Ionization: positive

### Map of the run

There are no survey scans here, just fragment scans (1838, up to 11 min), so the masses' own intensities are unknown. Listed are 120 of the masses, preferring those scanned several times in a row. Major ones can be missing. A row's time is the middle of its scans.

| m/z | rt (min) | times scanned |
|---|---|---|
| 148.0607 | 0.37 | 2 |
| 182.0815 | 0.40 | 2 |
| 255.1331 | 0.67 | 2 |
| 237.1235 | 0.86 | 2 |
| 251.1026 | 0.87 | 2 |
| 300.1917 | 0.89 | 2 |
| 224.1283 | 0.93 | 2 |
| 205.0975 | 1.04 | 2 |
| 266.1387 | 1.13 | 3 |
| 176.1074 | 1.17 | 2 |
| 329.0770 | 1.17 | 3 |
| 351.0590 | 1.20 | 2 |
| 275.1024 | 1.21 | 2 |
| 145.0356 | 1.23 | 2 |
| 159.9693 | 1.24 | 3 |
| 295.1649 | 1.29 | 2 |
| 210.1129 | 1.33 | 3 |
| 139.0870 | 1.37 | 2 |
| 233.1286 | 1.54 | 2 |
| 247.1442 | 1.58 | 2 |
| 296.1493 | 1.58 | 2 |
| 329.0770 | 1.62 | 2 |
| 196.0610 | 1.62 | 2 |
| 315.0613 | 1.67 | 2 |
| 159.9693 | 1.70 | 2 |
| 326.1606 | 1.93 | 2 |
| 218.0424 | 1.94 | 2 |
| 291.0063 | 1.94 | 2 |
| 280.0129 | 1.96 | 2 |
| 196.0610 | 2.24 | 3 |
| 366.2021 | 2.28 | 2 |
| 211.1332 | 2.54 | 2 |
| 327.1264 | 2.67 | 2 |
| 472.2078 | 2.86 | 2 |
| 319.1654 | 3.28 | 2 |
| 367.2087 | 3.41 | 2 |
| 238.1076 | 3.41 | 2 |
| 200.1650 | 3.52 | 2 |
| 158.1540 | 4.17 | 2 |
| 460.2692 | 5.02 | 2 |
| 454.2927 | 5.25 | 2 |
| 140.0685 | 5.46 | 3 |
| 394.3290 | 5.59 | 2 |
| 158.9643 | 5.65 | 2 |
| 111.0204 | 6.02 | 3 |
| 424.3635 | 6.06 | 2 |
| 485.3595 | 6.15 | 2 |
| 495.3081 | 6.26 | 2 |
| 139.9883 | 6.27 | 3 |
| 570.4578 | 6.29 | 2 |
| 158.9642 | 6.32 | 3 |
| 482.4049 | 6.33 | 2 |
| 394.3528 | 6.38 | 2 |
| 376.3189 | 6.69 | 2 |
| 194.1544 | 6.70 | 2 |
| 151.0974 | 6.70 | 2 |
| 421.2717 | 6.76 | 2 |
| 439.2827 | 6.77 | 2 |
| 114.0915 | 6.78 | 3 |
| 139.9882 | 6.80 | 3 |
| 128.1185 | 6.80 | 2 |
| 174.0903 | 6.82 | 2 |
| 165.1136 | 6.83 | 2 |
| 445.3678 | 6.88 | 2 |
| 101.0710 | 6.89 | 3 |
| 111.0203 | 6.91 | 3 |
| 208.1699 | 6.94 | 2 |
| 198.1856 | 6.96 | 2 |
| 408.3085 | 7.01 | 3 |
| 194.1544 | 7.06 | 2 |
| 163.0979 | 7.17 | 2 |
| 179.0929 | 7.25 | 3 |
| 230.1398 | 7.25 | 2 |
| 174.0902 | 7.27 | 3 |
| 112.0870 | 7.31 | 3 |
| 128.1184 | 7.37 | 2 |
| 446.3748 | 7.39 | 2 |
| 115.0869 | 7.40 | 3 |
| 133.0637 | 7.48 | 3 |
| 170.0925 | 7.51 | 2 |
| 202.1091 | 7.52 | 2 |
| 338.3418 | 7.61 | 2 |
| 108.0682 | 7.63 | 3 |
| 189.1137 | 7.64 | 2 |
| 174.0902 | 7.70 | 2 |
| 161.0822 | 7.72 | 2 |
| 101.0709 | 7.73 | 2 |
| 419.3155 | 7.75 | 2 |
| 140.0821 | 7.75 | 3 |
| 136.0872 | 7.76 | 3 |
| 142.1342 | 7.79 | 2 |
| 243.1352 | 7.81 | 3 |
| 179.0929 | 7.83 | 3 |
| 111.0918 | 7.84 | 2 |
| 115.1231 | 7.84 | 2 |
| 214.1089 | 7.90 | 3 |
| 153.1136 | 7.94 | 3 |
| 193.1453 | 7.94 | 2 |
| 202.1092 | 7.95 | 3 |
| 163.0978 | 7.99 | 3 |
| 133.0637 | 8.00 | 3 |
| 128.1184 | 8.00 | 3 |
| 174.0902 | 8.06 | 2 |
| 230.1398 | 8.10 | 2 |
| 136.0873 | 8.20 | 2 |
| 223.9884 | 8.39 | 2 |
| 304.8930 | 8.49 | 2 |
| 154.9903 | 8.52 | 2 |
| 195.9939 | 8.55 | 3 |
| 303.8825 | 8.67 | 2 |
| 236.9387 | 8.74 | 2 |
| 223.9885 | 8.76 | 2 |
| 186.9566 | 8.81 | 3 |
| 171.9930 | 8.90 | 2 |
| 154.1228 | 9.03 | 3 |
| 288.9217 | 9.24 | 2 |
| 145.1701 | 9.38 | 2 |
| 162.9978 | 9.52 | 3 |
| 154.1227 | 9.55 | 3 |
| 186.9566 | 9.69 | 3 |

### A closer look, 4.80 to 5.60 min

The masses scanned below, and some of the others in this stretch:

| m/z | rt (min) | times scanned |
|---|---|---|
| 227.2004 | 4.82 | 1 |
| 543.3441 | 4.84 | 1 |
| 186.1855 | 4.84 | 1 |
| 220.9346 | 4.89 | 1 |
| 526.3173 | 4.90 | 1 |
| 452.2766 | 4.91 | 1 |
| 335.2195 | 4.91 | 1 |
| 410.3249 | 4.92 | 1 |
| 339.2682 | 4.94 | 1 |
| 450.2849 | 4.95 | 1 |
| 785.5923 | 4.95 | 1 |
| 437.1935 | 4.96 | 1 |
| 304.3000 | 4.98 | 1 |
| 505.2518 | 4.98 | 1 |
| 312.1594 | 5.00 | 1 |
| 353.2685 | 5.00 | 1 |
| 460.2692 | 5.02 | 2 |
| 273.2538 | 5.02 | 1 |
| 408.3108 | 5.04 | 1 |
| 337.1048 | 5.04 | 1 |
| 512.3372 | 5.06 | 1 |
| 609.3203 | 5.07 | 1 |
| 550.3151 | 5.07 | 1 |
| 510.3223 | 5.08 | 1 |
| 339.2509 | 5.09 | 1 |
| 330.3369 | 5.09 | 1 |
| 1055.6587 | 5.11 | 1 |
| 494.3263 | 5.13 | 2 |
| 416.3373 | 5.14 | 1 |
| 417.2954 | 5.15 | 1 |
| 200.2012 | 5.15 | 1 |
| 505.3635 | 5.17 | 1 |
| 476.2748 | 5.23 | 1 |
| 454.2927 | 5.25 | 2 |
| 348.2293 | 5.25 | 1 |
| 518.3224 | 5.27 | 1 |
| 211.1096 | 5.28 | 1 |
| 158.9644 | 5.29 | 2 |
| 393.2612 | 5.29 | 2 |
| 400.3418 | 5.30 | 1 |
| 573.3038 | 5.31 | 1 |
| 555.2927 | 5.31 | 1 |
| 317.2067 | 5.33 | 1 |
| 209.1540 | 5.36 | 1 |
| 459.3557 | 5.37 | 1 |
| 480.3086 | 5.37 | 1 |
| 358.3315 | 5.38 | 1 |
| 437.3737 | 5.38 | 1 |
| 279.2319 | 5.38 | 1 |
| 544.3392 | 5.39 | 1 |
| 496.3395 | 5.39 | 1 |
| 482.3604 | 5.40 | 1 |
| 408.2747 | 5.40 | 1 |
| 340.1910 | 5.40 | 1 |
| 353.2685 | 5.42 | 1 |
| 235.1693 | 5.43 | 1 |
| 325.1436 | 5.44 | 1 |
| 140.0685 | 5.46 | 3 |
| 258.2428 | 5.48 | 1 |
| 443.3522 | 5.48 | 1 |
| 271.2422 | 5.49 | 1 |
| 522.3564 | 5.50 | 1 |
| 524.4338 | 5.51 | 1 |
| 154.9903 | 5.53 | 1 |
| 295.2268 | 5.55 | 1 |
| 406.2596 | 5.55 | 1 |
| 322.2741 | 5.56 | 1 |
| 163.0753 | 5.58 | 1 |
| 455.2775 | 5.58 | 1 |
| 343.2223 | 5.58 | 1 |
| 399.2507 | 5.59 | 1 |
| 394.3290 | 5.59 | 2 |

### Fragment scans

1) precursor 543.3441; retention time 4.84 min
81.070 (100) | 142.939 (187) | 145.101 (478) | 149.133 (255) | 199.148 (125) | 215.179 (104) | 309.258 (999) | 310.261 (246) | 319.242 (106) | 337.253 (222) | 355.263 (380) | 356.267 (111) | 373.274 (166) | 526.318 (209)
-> Tentative composition C31H47N2O6+.
Fragment ions:
m/z 526.318 C31H44NO6+ (NH3 lost)
m/z 373.274 C24H37O3+
m/z 355.263 C24H35O2+
m/z 337.253 C24H33O+
m/z 319.242 C24H31+
m/z 309.258 C23H33+
m/z 215.179 C16H23+
m/z 199.148 C15H19+
m/z 149.133 C11H17+
m/z 145.101 C11H13+
m/z 81.070 C6H9+
Ranked candidates for C31H43NO6 [M+NH4]+:
Cc1ccc(OC(=O)CCC(C)C2CCC3C4CCC5CC(O)CCC5(C)C4CC(=O)C23C)c([N+](=O)[O-])c1 (in silico) 0.06
CC(CCC(=O)Nc1ccc(O)c(C(=O)O)c1)C1CCC2C3CCC4CC(O)CCC4(C)C3CC(=O)C12C (in silico) 0.04
not listed 0.90

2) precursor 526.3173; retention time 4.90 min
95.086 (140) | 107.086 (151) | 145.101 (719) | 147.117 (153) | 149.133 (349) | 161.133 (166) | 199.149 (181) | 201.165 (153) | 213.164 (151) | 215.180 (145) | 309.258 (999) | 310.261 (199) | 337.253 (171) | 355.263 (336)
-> Ranked ion formulas (unconfirmed): C31H44NO6+ 0.57. Under C31H44NO6+: peaks explained: 355.263 C24H35O2+, 337.253 C24H33O+, 309.258 C23H33+, 215.180 C16H23+, 213.164 C16H21+, 201.165 C15H21+, 199.149 C15H19+, 161.133 C12H17+, 149.133 C11H17+, 147.117 C11H15+, 145.101 C11H13+, 107.086 C8H11+, 95.086 C7H11+.

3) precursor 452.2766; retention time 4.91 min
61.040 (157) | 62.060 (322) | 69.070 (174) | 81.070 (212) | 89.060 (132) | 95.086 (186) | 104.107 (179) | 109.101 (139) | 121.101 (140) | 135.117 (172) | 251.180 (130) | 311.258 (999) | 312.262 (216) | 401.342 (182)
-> LPE 16:1, C21H42NO7P, [M+H]+; lysophosphatidylethanolamine by its class-specific fragments.
Fragment ions:
m/z 311.258 C19H35O3+
m/z 135.117 C10H15+
m/z 121.101 C9H13+
m/z 109.101 C8H13+
m/z 95.086 C7H11+
m/z 89.060 C4H9O2+
m/z 81.070 C6H9+
m/z 69.070 C5H9+
m/z 62.060 C2H8NO+

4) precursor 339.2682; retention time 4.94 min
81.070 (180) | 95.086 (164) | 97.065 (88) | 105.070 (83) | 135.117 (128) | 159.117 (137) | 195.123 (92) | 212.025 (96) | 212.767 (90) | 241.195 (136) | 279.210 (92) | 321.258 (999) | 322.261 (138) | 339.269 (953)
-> Tentative composition C24H35O+. May be an in-source fragment.
Fragment ions:
m/z 339.269 precursor
m/z 321.258 C24H33+ (H2O lost)
m/z 241.195 C18H25+ (C6H10O lost)
m/z 159.117 C12H15+
m/z 135.117 C10H15+
m/z 105.070 C8H9+
m/z 97.065 C6H9O+
m/z 95.086 C7H11+
m/z 81.070 C6H9+

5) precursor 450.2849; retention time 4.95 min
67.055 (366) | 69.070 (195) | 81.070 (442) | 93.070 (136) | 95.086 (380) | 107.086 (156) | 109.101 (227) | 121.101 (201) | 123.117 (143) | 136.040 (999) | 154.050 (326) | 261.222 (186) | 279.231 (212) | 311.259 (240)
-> Likely formula C25H39NO6 ([M+H]+, ion C25H40NO6+).
Fragment ions:
m/z 311.259 C19H35O3+
m/z 279.231 C18H31O2+
m/z 261.222 C18H29O+
m/z 154.050 C7H8NO3+
m/z 136.040 C7H6NO2+
m/z 123.117 C9H15+
m/z 121.101 C9H13+
m/z 109.101 C8H13+
m/z 107.086 C8H11+
m/z 95.086 C7H11+
m/z 93.070 C7H9+
m/z 81.070 C6H9+
m/z 69.070 C5H9+
m/z 67.055 C5H7+

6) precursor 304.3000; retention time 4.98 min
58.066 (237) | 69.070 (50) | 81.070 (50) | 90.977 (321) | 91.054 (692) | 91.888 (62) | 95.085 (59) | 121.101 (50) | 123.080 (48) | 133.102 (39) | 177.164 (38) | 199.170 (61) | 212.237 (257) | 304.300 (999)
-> [M]+ of C21H38N; probably Benzododecinium, CCCCCCCCCCCC[N+](C)(C)Cc1ccccc1 or a near isomer. Likely class: Benzene and substituted derivatives.
Fragment ions:
m/z 304.300 precursor
m/z 212.237 C14H30N+ (C7H8 lost)
m/z 177.164 C13H21+
m/z 133.102 C10H13+
m/z 121.101 C9H13+
m/z 95.085 C7H11+
m/z 91.054 C7H7+
m/z 81.070 C6H9+
m/z 69.070 C5H9+
m/z 58.066 C3H8N+

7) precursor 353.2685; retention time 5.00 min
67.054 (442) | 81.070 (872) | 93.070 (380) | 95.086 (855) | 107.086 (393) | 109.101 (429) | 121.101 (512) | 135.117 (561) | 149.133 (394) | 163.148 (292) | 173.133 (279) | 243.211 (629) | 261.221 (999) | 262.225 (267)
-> [M+H]+ of MG 18:3, C21H36O4.
Fragment ions:
m/z 261.221 C18H29O+ (C3H8O3 lost)
m/z 243.211 C18H27+
m/z 173.133 C13H17+
m/z 163.148 C12H19+
m/z 149.133 C11H17+
m/z 135.117 C10H15+
m/z 121.101 C9H13+
m/z 109.101 C8H13+
m/z 107.086 C8H11+
m/z 95.086 C7H11+
m/z 93.070 C7H9+
m/z 81.070 C6H9+
m/z 67.054 C5H7+

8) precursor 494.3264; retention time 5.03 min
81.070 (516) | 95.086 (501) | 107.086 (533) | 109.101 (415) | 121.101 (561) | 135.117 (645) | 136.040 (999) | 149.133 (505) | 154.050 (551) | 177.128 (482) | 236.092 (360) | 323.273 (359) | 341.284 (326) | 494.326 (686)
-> Tentative composition C31H44NO4+.
Fragment ions:
m/z 494.326 precursor
m/z 341.284 C24H37O+
m/z 323.273 C24H35+
m/z 236.092 C12H14NO4+
m/z 177.128 C12H17O+
m/z 154.050 C7H8NO3+
m/z 149.133 C11H17+
m/z 136.040 C7H6NO2+
m/z 135.117 C10H15+
m/z 121.101 C9H13+
m/z 109.101 C8H13+
m/z 107.086 C8H11+
m/z 95.086 C7H11+
m/z 81.070 C6H9+

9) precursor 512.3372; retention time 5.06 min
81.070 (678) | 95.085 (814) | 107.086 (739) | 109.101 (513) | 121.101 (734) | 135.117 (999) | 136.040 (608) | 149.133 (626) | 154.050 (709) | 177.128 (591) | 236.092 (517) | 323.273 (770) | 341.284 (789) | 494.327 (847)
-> Composition C31H46NO5+; not identified further. Likely class: Steroids and steroid derivatives.
Fragment ions:
m/z 494.327 C31H44NO4+ (H2O lost)
m/z 341.284 C24H37O+
m/z 323.273 C24H35+
m/z 236.092 C12H14NO4+
m/z 177.128 C12H17O+
m/z 154.050 C7H8NO3+
m/z 149.133 C11H17+
m/z 136.040 C7H6NO2+
m/z 135.117 C10H15+
m/z 121.101 C9H13+
m/z 109.101 C8H13+
m/z 107.086 C8H11+
m/z 95.085 C7H11+
m/z 81.070 C6H9+

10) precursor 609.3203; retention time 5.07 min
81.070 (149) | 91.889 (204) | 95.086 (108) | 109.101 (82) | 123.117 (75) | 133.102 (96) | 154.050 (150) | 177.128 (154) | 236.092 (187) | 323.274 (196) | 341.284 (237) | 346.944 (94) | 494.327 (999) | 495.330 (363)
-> Small ions: 154.050 C7H8NO3+, 133.102 C10H13+, 123.117 C9H15+, 109.101 C8H13+, 95.086 C7H11+, 81.070 C6H9+.

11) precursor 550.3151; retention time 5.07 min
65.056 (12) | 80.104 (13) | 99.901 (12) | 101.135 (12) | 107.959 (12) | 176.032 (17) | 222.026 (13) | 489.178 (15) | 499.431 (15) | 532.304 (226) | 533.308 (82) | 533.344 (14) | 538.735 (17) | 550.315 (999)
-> Likely formula C31H45NO6 ([M+Na]+, ion C31H45NNaO6+). This ion alone may not settle the call.
Fragment ions:
m/z 550.315 precursor
m/z 532.304 C31H43NNaO5+ (H2O lost)
m/z 176.032 C7H7NNaO3+

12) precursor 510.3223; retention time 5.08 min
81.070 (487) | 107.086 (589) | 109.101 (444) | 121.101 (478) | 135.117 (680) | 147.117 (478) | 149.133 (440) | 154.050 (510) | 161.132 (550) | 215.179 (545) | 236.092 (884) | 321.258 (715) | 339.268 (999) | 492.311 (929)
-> Tentative composition C31H44NO5+.
Fragment ions:
m/z 492.311 C31H42NO4+ (H2O lost)
m/z 339.268 C24H35O+
m/z 321.258 C24H33+
m/z 236.092 C12H14NO4+
m/z 215.179 C16H23+
m/z 161.132 C12H17+
m/z 154.050 C7H8NO3+
m/z 149.133 C11H17+
m/z 147.117 C11H15+
m/z 135.117 C10H15+
m/z 121.101 C9H13+
m/z 109.101 C8H13+
m/z 107.086 C8H11+
m/z 81.070 C6H9+

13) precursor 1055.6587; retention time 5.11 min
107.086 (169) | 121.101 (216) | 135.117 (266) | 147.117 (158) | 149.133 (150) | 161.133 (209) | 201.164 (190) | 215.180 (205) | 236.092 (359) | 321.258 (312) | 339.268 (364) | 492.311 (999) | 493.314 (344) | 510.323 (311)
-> Tentative composition C62H91N2O12+. Likely class: Steroids and steroid derivatives.
Fragment ions:
m/z 510.323 C31H44NO5+
m/z 492.311 C31H42NO4+
m/z 339.268 C24H35O+
m/z 321.258 C24H33+
m/z 236.092 C12H14NO4+
m/z 215.180 C16H23+
m/z 201.164 C15H21+
m/z 161.133 C12H17+
m/z 149.133 C11H17+
m/z 147.117 C11H15+
m/z 135.117 C10H15+
m/z 121.101 C9H13+
m/z 107.086 C8H11+

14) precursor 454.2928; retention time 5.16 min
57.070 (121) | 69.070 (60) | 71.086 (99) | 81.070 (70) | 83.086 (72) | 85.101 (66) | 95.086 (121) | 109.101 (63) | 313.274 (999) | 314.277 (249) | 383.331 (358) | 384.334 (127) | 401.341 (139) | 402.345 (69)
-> Fragments are those of a lysophosphatidylethanolamine. Mass fits LPE 16:0, C21H44NO7P, as [M+H]+. Branching and the place of the chain on the backbone are not determined.
Fragment ions:
m/z 313.274 C19H37O3+
m/z 109.101 C8H13+
m/z 95.086 C7H11+
m/z 85.101 C6H13+
m/z 83.086 C6H11+
m/z 81.070 C6H9+
m/z 71.086 C5H11+
m/z 69.070 C5H9+
m/z 57.070 C4H9+

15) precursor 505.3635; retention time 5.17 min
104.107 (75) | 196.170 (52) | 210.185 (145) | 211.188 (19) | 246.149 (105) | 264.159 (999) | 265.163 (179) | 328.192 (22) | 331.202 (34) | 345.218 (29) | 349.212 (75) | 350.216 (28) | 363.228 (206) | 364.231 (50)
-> Ranked ion formulas (unconfirmed): C29H49N2O5+ 0.61. Under C29H49N2O5+: peaks explained: 363.228 C20H31N2O4+, 349.212 C19H29N2O4+, 264.159 C15H22NO3+, 246.149 C15H20NO2+, 210.185 C13H24NO+, 196.170 C12H22NO+, 104.107 C5H14NO+.

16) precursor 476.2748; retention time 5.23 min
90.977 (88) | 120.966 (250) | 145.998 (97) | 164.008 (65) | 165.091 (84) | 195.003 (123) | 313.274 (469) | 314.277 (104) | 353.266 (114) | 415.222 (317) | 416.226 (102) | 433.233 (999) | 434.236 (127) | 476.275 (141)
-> Comes out with scan 14, and together they fit one molecule, C21H44NO7P, as [M+H]+ there and [M+Na]+ here. [M+Na]+ of C21H44NO7P. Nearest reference: LPE 16:0; the fit is partial. (lysophosphatidylethanolamine).
Fragment ions:
m/z 476.275 precursor
m/z 433.233 C19H39NaO7P+ (C2H5N lost)
m/z 415.222 C19H37NaO6P+ (C2H7NO lost)
m/z 353.266 C19H38NaO4+
m/z 313.274 C19H37O3+
m/z 195.003 C3H9NaO6P+
m/z 164.008 C2H8NNaO4P+
m/z 145.998 C2H6NNaO3P+

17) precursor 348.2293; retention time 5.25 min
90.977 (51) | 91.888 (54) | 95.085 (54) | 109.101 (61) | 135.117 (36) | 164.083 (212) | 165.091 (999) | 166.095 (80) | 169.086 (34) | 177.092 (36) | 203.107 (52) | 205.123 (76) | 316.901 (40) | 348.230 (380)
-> Small ions: 109.101 C8H13+, 95.085 C7H11+. Ranked ion formulas (unconfirmed): C19H30N3O3+ 0.10.

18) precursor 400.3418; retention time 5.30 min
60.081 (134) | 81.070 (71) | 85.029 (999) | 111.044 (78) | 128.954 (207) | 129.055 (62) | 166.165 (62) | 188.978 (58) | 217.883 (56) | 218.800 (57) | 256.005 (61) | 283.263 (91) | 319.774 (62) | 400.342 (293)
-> Composition C23H46NO4+; not identified further. Likely class: Fatty Acyls.
Fragment ions:
m/z 400.342 precursor
m/z 283.263 C18H35O2+
m/z 129.055 C6H9O3+
m/z 111.044 C6H7O2+
m/z 85.029 C4H5O2+
m/z 81.070 C6H9+
m/z 60.081 C3H10N+

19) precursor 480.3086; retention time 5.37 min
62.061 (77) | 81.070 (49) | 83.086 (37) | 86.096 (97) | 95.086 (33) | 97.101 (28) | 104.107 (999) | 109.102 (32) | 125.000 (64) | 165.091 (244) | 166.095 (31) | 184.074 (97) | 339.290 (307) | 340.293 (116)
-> Composition C23H47NO7P+; not identified further. Likely class: Glycerophospholipids.
Fragment ions:
m/z 339.290 C21H39O3+
m/z 184.074 C5H15NO4P+
m/z 165.091 C10H13O2+
m/z 125.000 C2H6O4P+
m/z 104.107 C5H14NO+
m/z 86.096 C5H12N+
m/z 81.070 C6H9+
m/z 62.061 C2H8NO+

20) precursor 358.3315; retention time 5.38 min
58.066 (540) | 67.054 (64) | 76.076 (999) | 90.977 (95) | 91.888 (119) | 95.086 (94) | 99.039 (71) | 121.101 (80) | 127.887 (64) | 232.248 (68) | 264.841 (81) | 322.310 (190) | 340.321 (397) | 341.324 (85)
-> [M+H]+ of C21H43NO3; a weak lead is 12-hydroxy-N-(2-hydroxypropyl)octadecanamide, CCCCCCC(O)CCCCCCCCCCC(=O)NCC(C)O or something close to it. Likely class: Fatty Acyls.
Fragment ions:
m/z 340.321 C21H42NO2+ (H2O lost)
m/z 322.310 C21H40NO+ (2 H2O lost)
m/z 121.101 C9H13+
m/z 95.086 C7H11+
m/z 76.076 C3H10NO+
m/z 67.054 C5H7+
m/z 58.066 C3H8N+

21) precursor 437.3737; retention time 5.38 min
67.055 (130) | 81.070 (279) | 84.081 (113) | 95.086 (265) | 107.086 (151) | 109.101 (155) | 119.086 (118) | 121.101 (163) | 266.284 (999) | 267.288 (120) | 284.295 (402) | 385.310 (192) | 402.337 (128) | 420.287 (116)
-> Best formula C26H48N2O3 as [M+H]+; not identified further.
Fragment ions:
m/z 402.337 C26H44NO2+ (H2O + NH3 lost)
m/z 284.295 C18H38NO+
m/z 266.284 C18H36N+
m/z 121.101 C9H13+
m/z 119.086 C9H11+
m/z 109.101 C8H13+
m/z 107.086 C8H11+
m/z 95.086 C7H11+
m/z 84.081 C5H10N+
m/z 81.070 C6H9+
m/z 67.055 C5H7+

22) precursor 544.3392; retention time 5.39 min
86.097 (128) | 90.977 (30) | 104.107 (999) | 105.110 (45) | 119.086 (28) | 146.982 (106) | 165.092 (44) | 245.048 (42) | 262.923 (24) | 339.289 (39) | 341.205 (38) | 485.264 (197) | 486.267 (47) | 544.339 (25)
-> Tentative: LPC 18:1 (C26H52NO7P, [M+Na]+). Compound class: lysophosphatidylcholine.
Fragment ions:
m/z 544.339 precursor
m/z 485.264 C23H43NaO7P+ (C3H9N lost)
m/z 339.289 C21H39O3+
m/z 146.982 C2H5NaO4P+
m/z 104.107 C5H14NO+
m/z 86.097 C5H12N+

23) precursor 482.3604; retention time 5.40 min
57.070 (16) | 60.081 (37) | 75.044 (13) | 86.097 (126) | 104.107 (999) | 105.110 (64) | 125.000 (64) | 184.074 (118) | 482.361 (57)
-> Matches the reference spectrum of LPC O-16:0: C24H52NO6P, ion [M+H]+. Belongs to ether lysophosphatidylcholine.
Fragment ions:
m/z 482.361 precursor
m/z 184.074 C5H15NO4P+
m/z 125.000 C2H6O4P+
m/z 104.107 C5H14NO+
m/z 86.097 C5H12N+
m/z 75.044 C3H7O2+
m/z 60.081 C3H10N+
m/z 57.070 C4H9+

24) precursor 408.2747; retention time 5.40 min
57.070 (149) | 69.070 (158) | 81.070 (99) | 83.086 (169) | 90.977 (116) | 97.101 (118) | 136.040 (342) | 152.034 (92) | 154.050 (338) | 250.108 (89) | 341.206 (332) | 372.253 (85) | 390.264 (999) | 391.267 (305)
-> Composition C23H38NO5+; not identified further.
Fragment ions:
m/z 390.264 C23H36NO4+ (H2O lost)
m/z 372.253 C23H34NO3+ (2 H2O lost)
m/z 250.108 C13H16NO4+
m/z 154.050 C7H8NO3+
m/z 152.034 C7H6NO3+
m/z 136.040 C7H6NO2+
m/z 97.101 C7H13+
m/z 83.086 C6H11+
m/z 81.070 C6H9+
m/z 69.070 C5H9+
m/z 57.070 C4H9+

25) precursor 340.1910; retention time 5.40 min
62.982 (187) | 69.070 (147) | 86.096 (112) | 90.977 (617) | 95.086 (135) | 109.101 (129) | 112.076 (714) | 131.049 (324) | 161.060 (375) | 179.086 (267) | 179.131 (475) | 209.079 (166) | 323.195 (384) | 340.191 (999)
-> Composition C21H26NO3+; not identified further.
Fragment ions:
m/z 340.191 precursor
m/z 179.131 C11H17NO+•
m/z 179.086 C14H11+
m/z 161.060 C10H9O2+
m/z 131.049 C9H7O+
m/z 112.076 C6H10NO+
m/z 109.101 C8H13+
m/z 95.086 C7H11+
m/z 86.096 C5H12N+
m/z 69.070 C5H9+

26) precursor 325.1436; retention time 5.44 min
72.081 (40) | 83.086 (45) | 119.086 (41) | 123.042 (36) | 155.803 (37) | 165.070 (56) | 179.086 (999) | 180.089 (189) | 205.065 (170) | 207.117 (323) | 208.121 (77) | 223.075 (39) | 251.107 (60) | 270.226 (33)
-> Likely formula C20H20O4 ([M+H]+, ion C20H21O4+).
Fragment ions:
m/z 251.107 C17H15O2+ (C3H6O2 lost)
m/z 207.117 C16H15+
m/z 205.065 C15H9O+
m/z 179.086 C14H11+
m/z 165.070 C13H9+
m/z 119.086 C9H11+
m/z 83.086 C6H11+

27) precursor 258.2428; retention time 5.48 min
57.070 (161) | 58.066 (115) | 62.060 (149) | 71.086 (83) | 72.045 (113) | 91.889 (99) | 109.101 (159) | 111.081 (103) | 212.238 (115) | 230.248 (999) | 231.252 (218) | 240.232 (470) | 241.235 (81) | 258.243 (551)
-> Likely formula C15H31NO2 ([M+H]+, ion C15H32NO2+).
Fragment ions:
m/z 258.243 precursor
m/z 240.232 C15H30NO+ (H2O lost)
m/z 230.248 C14H32NO+ (CO lost)
m/z 212.238 C14H30N+ (CH2O2 lost)
m/z 111.081 C7H11O+
m/z 109.101 C8H13+
m/z 72.045 C3H6NO+
m/z 71.086 C5H11+
m/z 62.060 C2H8NO+
m/z 58.066 C3H8N+
m/z 57.070 C4H9+
Ranked candidates for C15H31NO2 [M+H]+:
CCCCCCCCCCCCN(C=O)CCO (in silico) 0.20
not listed 0.80

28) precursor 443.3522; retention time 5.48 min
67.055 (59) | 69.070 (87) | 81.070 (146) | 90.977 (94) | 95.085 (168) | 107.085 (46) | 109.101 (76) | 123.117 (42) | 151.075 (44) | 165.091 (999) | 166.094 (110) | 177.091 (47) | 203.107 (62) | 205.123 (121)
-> Composition C29H47O3+; not identified further. Likely class: Prenol lipids.
Fragment ions:
m/z 205.123 C13H17O2+
m/z 203.107 C13H15O2+
m/z 177.091 C11H13O2+
m/z 165.091 C10H13O2+
m/z 151.075 C9H11O2+
m/z 123.117 C9H15+
m/z 109.101 C8H13+
m/z 107.085 C8H11+
m/z 95.085 C7H11+
m/z 81.070 C6H9+
m/z 69.070 C5H9+
m/z 67.055 C5H7+

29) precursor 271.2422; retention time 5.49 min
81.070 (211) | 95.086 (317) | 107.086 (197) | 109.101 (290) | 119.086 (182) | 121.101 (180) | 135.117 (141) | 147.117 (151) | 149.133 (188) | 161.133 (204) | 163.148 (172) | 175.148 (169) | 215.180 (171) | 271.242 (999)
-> Composition C20H31+; not identified further.
Fragment ions:
m/z 271.242 precursor
m/z 215.180 C16H23+ (C4H8 lost)
m/z 175.148 C13H19+ (C7H12 lost)
m/z 163.148 C12H19+
m/z 161.133 C12H17+
m/z 149.133 C11H17+
m/z 147.117 C11H15+
m/z 135.117 C10H15+
m/z 121.101 C9H13+
m/z 119.086 C9H11+
m/z 109.101 C8H13+
m/z 107.086 C8H11+
m/z 95.086 C7H11+
m/z 81.070 C6H9+

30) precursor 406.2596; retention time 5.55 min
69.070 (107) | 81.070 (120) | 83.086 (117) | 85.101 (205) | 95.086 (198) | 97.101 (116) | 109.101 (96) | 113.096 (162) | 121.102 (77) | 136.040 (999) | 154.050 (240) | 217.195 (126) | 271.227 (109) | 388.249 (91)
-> Likely formula C23H35NO5 ([M+H]+, ion C23H36NO5+). Likely class: Benzene and substituted derivatives.
Fragment ions:
m/z 388.249 C23H34NO4+ (H2O lost)
m/z 271.227 C16H31O3+
m/z 217.195 C16H25+
m/z 154.050 C7H8NO3+
m/z 136.040 C7H6NO2+
m/z 121.102 C9H13+
m/z 113.096 C7H13O+
m/z 109.101 C8H13+
m/z 97.101 C7H13+
m/z 95.086 C7H11+
m/z 85.101 C6H13+
m/z 83.086 C6H11+
m/z 81.070 C6H9+
m/z 69.070 C5H9+

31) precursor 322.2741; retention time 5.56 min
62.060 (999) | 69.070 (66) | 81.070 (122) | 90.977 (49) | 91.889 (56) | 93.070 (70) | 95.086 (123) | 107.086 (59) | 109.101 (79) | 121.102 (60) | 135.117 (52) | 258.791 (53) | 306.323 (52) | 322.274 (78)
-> NAE 18:3, C20H35NO2, [M+H]+; N-acylethanolamine by its class-specific fragments.
Fragment ions:
m/z 322.274 precursor
m/z 135.117 C10H15+
m/z 121.102 C9H13+
m/z 109.101 C8H13+
m/z 107.086 C8H11+
m/z 95.086 C7H11+
m/z 93.070 C7H9+
m/z 81.070 C6H9+
m/z 69.070 C5H9+
m/z 62.060 C2H8NO+

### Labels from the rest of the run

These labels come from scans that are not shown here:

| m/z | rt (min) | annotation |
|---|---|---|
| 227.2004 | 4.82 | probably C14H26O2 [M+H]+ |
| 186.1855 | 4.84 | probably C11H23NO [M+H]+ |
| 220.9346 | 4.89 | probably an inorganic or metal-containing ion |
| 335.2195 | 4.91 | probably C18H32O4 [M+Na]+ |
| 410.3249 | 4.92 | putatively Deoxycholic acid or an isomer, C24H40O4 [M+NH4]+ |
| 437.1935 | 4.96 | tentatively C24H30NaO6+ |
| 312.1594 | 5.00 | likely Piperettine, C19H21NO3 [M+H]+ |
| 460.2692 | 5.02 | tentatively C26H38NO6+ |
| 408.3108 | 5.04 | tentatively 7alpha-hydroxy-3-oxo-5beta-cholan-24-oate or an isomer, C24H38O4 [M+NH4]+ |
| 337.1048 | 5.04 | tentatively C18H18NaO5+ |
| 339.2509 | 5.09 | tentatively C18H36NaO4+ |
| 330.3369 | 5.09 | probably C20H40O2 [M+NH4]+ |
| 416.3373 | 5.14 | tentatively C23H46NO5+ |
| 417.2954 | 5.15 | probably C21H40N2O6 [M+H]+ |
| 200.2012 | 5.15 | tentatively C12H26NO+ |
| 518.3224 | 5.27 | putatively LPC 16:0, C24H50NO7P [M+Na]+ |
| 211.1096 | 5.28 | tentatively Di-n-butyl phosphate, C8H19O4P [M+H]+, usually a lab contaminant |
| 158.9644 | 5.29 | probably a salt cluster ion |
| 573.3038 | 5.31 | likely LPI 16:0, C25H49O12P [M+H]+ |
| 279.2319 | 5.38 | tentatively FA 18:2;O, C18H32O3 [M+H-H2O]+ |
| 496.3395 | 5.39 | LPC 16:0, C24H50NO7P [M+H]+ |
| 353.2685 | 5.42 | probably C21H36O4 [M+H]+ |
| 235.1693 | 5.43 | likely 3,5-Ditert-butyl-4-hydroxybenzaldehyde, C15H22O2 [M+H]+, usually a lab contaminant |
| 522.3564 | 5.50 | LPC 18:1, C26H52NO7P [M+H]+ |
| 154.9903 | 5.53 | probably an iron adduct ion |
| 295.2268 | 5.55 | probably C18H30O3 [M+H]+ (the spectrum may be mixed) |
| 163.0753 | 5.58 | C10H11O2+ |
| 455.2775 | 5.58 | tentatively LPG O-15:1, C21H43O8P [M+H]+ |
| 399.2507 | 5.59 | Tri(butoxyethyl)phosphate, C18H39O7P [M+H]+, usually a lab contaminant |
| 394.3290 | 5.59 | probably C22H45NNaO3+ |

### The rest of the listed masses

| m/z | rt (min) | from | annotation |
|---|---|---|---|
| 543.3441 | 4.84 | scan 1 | tentatively C31H47N2O6+ |
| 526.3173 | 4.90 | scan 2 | unknown |
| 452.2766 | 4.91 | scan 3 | LPE 16:1, C21H42NO7P [M+H]+ |
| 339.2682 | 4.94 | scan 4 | tentatively C24H35O+ |
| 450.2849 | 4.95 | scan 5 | probably C25H39NO6 [M+H]+ |
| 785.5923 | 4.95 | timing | probably [2M+H]+ of the molecule that gives 410.3249 (putatively Deoxycholic acid or an isomer) |
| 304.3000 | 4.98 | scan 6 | likely Benzododecinium or an isomer, C21H38N [M]+, usually a lab contaminant |
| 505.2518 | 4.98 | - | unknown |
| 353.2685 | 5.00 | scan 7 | MG 18:3, C21H36O4 [M+H]+ |
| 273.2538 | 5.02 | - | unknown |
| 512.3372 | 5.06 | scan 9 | C31H46NO5+ |
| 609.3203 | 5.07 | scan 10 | unknown |
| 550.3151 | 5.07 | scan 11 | probably C31H45NO6 [M+Na]+ |
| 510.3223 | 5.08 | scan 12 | tentatively C31H44NO5+ |
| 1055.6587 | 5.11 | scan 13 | tentatively C62H91N2O12+ |
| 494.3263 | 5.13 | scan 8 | tentatively C31H44NO4+ |
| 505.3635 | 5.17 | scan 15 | unknown |
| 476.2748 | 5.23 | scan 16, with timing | probably [M+Na]+ of the molecule that gives 454.2927 (LPE 16:0) |
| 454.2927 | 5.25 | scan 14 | LPE 16:0, C21H44NO7P [M+H]+ |
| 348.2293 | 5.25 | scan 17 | unknown |
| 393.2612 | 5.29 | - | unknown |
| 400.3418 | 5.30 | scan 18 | C23H46NO4+ |
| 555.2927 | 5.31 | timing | probably [M+H-H2O]+ of the molecule that gives 573.3038 (likely LPI 16:0) |
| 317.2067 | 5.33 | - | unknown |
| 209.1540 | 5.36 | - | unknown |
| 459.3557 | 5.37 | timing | probably [M+Na]+ of the molecule that gives 437.3737 (C26H48N2O3) |
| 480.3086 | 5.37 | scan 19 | C23H47NO7P+ |
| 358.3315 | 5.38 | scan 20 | tentatively 12-hydroxy-N-(2-hydroxypropyl)octadecanamide or an isomer, C21H43NO3 [M+H]+, usually a lab contaminant |
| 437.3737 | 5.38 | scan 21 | probably C26H48N2O3 [M+H]+ |
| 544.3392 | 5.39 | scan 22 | tentatively LPC 18:1 or an isomer, C26H52NO7P [M+Na]+ |
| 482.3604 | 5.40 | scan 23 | putatively LPC O-16:0, C24H52NO6P [M+H]+ |
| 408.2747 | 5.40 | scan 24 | C23H38NO5+ |
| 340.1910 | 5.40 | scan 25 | C21H26NO3+ |
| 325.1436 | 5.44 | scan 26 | probably C20H20O4 [M+H]+ |
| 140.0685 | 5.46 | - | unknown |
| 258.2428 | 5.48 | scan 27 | probably C15H31NO2 [M+H]+ |
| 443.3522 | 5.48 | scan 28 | C29H47O3+ |
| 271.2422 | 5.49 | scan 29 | C20H31+ |
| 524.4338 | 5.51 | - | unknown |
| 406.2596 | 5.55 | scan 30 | probably C23H35NO5 [M+H]+ |
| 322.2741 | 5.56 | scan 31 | NAE 18:3, C20H35NO2 [M+H]+ |
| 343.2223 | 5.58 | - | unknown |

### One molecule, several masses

- At 4.92 min, 2 masses probably come from one molecule, putatively Deoxycholic acid or an isomer (C24H40O4): 410.3249 [M+NH4]+ and 785.5923 [2M+H]+.
- At 5.25 min, 2 masses probably come from one molecule, LPE 16:0 (C21H44NO7P): 454.2927 [M+H]+ and 476.2748 [M+Na]+.
- At 5.31 min, 2 masses probably come from one molecule, likely LPI 16:0 (C25H49O12P): 573.3038 [M+H]+ and 555.2927 [M+H-H2O]+.
- At 5.38 min, 2 masses probably come from one molecule, C26H48N2O3: 437.3737 [M+H]+ and 459.3557 [M+Na]+.